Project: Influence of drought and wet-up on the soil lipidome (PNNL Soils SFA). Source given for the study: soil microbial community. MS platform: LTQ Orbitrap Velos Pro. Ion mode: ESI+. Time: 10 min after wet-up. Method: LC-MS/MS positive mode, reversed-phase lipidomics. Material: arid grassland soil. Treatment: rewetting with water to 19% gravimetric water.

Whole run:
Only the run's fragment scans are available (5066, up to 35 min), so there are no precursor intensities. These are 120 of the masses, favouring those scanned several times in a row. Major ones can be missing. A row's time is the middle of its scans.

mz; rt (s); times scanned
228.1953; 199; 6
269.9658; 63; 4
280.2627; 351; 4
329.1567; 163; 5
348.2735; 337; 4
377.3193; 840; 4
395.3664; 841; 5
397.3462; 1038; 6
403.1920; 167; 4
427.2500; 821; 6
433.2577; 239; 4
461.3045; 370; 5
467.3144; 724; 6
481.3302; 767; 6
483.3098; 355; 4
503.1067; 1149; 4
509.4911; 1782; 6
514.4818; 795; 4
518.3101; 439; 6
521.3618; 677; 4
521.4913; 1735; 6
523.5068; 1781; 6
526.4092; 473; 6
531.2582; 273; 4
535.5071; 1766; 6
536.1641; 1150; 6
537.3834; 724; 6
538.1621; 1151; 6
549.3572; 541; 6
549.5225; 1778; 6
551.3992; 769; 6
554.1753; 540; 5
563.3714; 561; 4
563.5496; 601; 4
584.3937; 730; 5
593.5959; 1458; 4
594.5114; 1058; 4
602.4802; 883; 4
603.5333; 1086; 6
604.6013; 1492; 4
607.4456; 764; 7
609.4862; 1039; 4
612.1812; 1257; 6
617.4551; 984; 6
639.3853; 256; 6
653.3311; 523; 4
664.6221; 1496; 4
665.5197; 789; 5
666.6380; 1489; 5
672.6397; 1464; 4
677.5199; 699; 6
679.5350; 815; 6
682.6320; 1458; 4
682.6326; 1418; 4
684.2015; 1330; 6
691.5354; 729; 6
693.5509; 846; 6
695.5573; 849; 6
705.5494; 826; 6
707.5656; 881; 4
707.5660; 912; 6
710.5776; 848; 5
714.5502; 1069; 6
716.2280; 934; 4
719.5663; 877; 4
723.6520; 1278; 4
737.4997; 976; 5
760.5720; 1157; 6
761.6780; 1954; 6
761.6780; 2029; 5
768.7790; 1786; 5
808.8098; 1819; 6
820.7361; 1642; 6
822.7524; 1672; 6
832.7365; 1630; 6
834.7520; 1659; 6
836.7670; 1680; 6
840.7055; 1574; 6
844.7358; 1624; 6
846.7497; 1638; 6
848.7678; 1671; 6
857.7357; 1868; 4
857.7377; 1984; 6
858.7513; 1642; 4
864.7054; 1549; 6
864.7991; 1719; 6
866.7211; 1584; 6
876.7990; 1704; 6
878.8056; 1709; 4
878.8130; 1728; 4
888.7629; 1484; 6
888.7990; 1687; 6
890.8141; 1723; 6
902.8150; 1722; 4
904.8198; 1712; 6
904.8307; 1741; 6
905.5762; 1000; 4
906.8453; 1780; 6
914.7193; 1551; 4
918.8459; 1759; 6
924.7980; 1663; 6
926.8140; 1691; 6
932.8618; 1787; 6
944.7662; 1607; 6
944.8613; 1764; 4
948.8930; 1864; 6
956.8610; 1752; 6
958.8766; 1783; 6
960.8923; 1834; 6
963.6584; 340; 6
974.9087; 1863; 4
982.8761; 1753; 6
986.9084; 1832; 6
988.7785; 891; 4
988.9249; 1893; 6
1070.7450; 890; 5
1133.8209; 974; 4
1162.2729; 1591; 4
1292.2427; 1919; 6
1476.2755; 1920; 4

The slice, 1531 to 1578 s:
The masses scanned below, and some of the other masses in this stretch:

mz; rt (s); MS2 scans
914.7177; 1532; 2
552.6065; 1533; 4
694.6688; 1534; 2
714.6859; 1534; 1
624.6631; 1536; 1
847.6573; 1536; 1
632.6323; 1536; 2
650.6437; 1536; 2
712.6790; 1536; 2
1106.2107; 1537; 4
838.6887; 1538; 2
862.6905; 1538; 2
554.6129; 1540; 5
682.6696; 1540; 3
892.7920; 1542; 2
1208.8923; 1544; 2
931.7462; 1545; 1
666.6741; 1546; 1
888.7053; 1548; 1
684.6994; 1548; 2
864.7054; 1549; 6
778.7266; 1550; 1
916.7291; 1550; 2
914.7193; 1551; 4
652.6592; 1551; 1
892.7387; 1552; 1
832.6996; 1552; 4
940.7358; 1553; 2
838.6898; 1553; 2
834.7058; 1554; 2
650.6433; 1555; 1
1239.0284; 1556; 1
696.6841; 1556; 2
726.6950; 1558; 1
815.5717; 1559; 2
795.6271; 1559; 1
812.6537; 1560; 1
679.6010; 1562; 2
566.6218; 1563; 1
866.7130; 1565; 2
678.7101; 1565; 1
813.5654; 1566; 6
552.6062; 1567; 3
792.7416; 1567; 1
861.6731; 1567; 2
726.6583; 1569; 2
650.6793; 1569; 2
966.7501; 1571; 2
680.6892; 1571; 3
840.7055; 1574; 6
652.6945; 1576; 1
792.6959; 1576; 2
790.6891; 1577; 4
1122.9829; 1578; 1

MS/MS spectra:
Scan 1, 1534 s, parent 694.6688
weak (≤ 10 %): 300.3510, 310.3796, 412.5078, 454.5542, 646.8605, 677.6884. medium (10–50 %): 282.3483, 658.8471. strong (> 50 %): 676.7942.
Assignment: Reads as inorganic or metal-containing ion.

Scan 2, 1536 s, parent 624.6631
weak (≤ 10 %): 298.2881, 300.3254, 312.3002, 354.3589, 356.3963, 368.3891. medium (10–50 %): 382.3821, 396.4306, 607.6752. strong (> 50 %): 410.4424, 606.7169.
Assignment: Ion formula probably C41H86NO2+. A better scan would help confirm this.

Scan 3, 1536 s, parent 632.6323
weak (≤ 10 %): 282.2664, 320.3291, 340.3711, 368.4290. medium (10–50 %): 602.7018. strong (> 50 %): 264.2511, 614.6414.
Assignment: Ion formula C42H82NO2+; adduct and structure open. Another ion of the same compound would help confirm this. Some main peaks are unassigned, so the spectrum may be mixed.

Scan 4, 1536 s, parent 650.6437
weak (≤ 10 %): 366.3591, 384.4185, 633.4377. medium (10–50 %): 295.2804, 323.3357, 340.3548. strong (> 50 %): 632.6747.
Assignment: Ion formula probably C42H84NO3+. Some main peaks are unassigned, so the spectrum may be mixed.

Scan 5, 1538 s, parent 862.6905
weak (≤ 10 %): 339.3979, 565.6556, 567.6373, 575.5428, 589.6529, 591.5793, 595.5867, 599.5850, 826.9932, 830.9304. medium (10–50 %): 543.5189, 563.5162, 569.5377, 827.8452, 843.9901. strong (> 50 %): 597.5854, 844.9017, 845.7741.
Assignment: Ion formula probably C55H92NO6+. Some main peaks are unassigned, so the spectrum may be mixed.

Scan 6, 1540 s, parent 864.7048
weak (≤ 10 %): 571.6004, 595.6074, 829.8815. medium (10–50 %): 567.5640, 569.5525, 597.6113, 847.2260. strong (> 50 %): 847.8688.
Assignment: Ion formula C55H94NO6+; adduct and structure open. A better scan would help confirm this. Some main peaks are unassigned, so the spectrum may be mixed.

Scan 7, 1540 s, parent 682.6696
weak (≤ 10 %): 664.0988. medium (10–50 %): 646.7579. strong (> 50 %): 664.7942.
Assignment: Ion formula probably C43H88NO4+. Some main peaks are unassigned, so the spectrum may be mixed.

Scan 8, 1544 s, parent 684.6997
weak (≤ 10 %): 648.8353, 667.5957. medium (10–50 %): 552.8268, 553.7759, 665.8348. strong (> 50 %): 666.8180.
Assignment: Reads as inorganic or metal-containing ion.

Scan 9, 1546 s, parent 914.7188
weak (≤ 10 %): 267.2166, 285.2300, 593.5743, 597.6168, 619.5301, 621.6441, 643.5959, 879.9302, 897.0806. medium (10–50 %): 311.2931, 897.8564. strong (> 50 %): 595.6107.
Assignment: Ion formula C59H96NO6+; adduct and structure open. A better scan would help confirm this.

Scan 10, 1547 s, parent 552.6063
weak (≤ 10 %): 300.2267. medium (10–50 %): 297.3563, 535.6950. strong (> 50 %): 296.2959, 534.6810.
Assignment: Ion formula probably C37H78NO+. A better scan would help confirm this.

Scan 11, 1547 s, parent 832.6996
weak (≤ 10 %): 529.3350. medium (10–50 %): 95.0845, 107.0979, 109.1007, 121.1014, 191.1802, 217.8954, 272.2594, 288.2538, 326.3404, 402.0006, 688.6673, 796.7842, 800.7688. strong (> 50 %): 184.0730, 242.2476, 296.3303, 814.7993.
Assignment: Fragments with one fitting formula: 121.1014 C9H13+, 109.1007 C8H13+.

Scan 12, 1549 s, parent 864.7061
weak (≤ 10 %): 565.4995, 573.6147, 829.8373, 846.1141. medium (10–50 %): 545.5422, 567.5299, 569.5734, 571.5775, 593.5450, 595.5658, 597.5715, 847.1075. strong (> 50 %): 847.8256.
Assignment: Ion formula probably C55H94NO6+.

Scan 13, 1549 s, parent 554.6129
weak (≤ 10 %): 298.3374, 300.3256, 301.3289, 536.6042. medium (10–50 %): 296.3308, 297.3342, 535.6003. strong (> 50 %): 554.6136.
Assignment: Ion formula probably C37H78NO+. What was isolated is the M+2 isotope of that ion.

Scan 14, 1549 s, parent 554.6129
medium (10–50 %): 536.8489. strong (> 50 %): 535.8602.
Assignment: Ion formula probably C37H78NO+. What was isolated is the M+2 isotope of that ion.

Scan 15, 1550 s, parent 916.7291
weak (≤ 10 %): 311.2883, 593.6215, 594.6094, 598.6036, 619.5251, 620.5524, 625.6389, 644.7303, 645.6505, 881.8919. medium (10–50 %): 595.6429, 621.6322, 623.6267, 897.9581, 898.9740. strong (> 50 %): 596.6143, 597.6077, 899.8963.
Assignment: Ion formula probably C59H96NO6+. What was isolated is the M+2 isotope of that ion.

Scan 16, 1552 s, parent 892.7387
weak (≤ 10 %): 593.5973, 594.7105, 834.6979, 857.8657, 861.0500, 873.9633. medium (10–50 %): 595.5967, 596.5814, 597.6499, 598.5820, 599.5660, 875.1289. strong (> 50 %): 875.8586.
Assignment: Ion formula probably C57H98NO6+. A better scan would help confirm this.

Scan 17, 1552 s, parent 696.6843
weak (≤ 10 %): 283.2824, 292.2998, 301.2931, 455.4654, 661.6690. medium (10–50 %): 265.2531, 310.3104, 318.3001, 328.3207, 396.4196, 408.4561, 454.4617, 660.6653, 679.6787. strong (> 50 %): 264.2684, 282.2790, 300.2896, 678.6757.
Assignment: A weak lead: Cer 44:0;O3, C44H89NO4, [M+H]+.
Peak assignments:
m/z 264.2684 C18H34N+
m/z 265.2531 C18H33O+
m/z 282.2790 C18H36NO+
m/z 292.2998 C20H38N+
m/z 300.2896 C18H38NO2+
m/z 310.3104 C20H40NO+
m/z 318.3001 C18H40NO3+
m/z 328.3207 C20H42NO2+
m/z 396.4196 C26H54NO+
m/z 408.4561 C28H58N+
m/z 454.4617 C29H60NO2+
m/z 660.6653 C44H86NO2+
m/z 678.6757 C44H88NO3+

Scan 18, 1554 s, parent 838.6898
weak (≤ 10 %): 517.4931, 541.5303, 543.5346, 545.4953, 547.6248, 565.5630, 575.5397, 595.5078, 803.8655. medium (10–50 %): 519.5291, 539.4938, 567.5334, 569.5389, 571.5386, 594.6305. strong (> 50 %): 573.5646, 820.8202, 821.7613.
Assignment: Ion formula probably C53H92NO6+.

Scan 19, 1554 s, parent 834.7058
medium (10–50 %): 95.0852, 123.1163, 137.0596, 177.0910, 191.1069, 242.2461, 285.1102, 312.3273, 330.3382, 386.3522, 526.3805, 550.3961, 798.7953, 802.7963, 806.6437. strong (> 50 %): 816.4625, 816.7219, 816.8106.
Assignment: Fragments with one fitting formula: 137.0596 C8H9O2+, 123.1163 C9H15+, 95.0852 C7H11+.

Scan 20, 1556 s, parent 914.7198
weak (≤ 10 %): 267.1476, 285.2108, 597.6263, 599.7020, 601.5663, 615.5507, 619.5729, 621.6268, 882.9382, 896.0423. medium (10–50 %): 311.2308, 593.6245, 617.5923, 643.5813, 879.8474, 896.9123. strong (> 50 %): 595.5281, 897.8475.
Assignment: Ion formula probably C59H96NO6+.

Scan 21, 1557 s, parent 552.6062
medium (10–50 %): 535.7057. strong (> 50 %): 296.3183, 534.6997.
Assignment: Reads as inorganic or metal-containing ion. A better scan would help confirm this.

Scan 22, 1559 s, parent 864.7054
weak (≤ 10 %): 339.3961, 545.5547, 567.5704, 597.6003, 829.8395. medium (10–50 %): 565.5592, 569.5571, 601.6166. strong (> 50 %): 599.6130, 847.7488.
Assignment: Ion formula probably C55H94NO6+.
Peak assignments:
m/z 565.5592 C40H71N+•
m/z 567.5704 C37H75O3+
m/z 599.6130 C42H79O+

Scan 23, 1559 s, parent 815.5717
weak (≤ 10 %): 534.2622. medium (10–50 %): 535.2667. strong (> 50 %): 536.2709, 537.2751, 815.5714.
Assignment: Ion formula probably C53H73N4O3+. What was isolated is the M+2 isotope of that ion.

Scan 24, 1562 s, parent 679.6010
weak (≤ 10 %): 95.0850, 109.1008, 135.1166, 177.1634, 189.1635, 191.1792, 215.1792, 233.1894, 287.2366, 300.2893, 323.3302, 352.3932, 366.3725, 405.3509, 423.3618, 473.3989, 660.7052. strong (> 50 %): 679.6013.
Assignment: [M+H]+ of C46H78O3; a weak lead is CCCCCCCCCCCCCCCC(=O)OC1CCC2(C)C(CCC3(C)C2C(=O)C=C2C4C(C)C(C)CCC4(C)CCC23C)C1(C)C or something close to it.
Peak assignments:
m/z 95.0850 C7H11+
m/z 109.1008 C8H13+
m/z 135.1166 C10H15+
m/z 177.1634 C13H21+
m/z 189.1635 C14H21+
m/z 191.1792 C14H23+
m/z 215.1792 C16H23+
m/z 233.1894 C16H25O+
m/z 287.2366 C20H31O+
m/z 323.3302 C22H43O+
m/z 405.3509 C30H45+
m/z 423.3618 C30H47O+
m/z 473.3989 C31H53O3+
m/z 679.6013 precursor

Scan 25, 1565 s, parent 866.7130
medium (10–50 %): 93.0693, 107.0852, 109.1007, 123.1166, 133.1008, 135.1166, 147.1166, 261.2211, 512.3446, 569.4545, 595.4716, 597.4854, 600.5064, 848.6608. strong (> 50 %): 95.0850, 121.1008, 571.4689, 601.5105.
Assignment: Ion formula probably C55H94NO6+.

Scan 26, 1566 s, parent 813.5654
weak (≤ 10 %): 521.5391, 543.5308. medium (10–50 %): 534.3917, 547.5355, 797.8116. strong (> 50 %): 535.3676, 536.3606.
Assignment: C53H73N4O3+; most likely C53H72N4O3 as [M+H]+. No structure assigned. A better scan would help confirm this.
Possible structures for C53H72N4O3 [M+H]+ (probability):
C=CC1=C(C)C2=NC1=CC1=NC(=CC3=C(C)C4=C(O)CC(=C5NC(=C2)C(C)C5CCC(=O)OCC=C(C)CCCC(C)CCCC(C)CCCC(C)C)C4=N3)C(CC)=C1C, p=0.33
something else, p=0.67
Peak assignments:
m/z 534.3917 C35H52NO3+
m/z 535.3676 C37H47N2O+
m/z 536.3606 C36H46N3O+

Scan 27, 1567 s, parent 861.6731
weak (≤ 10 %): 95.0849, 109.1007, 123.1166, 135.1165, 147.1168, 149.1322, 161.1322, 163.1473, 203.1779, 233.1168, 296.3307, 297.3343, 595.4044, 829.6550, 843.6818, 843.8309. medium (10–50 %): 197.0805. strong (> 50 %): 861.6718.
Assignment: Fragments with one fitting formula: 163.1473 C12H19+, 161.1322 C12H17+, 149.1322 C11H17+, 147.1168 C11H15+, 135.1165 C10H15+, 123.1166 C9H15+, 109.1007 C8H13+, 95.0849 C7H11+.

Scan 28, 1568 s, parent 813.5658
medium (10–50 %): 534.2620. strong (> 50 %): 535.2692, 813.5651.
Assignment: C53H73N4O3+; most likely C53H72N4O3 as [M+H]+. No structure assigned.
Possible structures for C53H72N4O3 [M+H]+ (probability):
C=CC1=C(C)C2=NC1=CC1=NC(=CC3=C(C)C4=C(O)CC(=C5NC(=C2)C(C)C5CCC(=O)OCC=C(C)CCCC(C)CCCC(C)CCCC(C)C)C4=N3)C(CC)=C1C, p=0.45
something else, p=0.55
Peak assignments:
m/z 534.2620 C33H34N4O3+•
m/z 535.2692 C33H35N4O3+
m/z 813.5651 precursor

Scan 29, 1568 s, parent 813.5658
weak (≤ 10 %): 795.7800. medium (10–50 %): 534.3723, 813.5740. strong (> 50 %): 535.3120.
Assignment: Ion formula probably C53H73N4O3+. A better scan would help confirm this.

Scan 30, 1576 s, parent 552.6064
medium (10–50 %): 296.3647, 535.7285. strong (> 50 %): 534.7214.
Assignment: Reads as inorganic or metal-containing ion.

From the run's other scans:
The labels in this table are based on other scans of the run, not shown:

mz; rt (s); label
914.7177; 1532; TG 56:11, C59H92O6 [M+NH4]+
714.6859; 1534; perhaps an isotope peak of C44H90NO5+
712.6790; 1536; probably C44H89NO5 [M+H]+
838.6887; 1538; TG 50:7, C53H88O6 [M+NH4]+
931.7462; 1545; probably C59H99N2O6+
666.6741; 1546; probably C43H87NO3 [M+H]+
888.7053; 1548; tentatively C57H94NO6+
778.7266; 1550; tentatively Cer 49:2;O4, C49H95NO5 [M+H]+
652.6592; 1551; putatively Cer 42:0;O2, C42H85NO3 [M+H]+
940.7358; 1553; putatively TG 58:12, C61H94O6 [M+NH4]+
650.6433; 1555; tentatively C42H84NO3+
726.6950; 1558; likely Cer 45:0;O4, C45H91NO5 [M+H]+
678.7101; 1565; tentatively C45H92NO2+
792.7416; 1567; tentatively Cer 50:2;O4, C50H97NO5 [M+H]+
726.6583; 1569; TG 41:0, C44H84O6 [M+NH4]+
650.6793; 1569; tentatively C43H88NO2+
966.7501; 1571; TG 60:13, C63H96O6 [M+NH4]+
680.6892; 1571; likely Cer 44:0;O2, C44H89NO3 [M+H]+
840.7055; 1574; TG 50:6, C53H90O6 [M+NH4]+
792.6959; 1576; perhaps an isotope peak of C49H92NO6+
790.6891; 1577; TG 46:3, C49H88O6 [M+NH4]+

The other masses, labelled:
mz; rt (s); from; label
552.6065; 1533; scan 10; tentatively C37H78NO+
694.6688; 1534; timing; probably [M+H-H2O]+ of the molecule that gives 712.6790 (C44H89NO5)
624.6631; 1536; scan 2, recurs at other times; tentatively C41H86NO2+ (perhaps background, or a peak's tail)
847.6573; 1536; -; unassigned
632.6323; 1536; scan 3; probably C42H82NO2+ (the spectrum may be mixed)
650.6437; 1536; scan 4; tentatively C42H84NO3+ (the spectrum may be mixed)
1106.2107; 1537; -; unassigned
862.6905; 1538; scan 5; tentatively C55H92NO6+ (the spectrum may be mixed)
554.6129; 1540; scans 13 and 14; perhaps an isotope peak of C37H78NO+
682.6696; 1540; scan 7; tentatively C43H88NO4+ (the spectrum may be mixed)
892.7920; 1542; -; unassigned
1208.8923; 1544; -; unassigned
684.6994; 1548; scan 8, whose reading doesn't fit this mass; unassigned
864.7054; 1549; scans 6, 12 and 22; probably C55H94NO6+ (the spectrum may be mixed)
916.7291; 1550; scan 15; perhaps an isotope peak of C59H96NO6+
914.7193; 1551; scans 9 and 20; probably C59H96NO6+
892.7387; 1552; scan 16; tentatively C57H98NO6+
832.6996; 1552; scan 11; unassigned
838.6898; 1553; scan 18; tentatively C53H92NO6+
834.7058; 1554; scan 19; unassigned
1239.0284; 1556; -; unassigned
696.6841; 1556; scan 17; tentatively Cer 44:0;O3, C44H89NO4 [M+H]+
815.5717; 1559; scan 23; perhaps an isotope peak of C53H73N4O3+
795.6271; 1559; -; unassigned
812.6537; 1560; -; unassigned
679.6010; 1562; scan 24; tentatively CCCCCCCCCCCCCCCC(=O)OC1CCC2(C)C(CCC3(C)C2C(=O)C=C2C4C(C)C(C)CCC4(C)CCC23C)C1(C)C or an isomer, C46H78O3 [M+H]+
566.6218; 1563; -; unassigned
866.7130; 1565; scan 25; perhaps an isotope peak of C55H94NO6+
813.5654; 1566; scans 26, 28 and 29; probably C53H72N4O3 [M+H]+
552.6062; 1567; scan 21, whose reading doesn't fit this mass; unassigned
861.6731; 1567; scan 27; unassigned
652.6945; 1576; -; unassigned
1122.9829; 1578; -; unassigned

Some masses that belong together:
- At 1536 s, 2 masses probably come from one molecule, C44H89NO5: 712.6790 [M+H]+ and 694.6688 [M+H-H2O]+.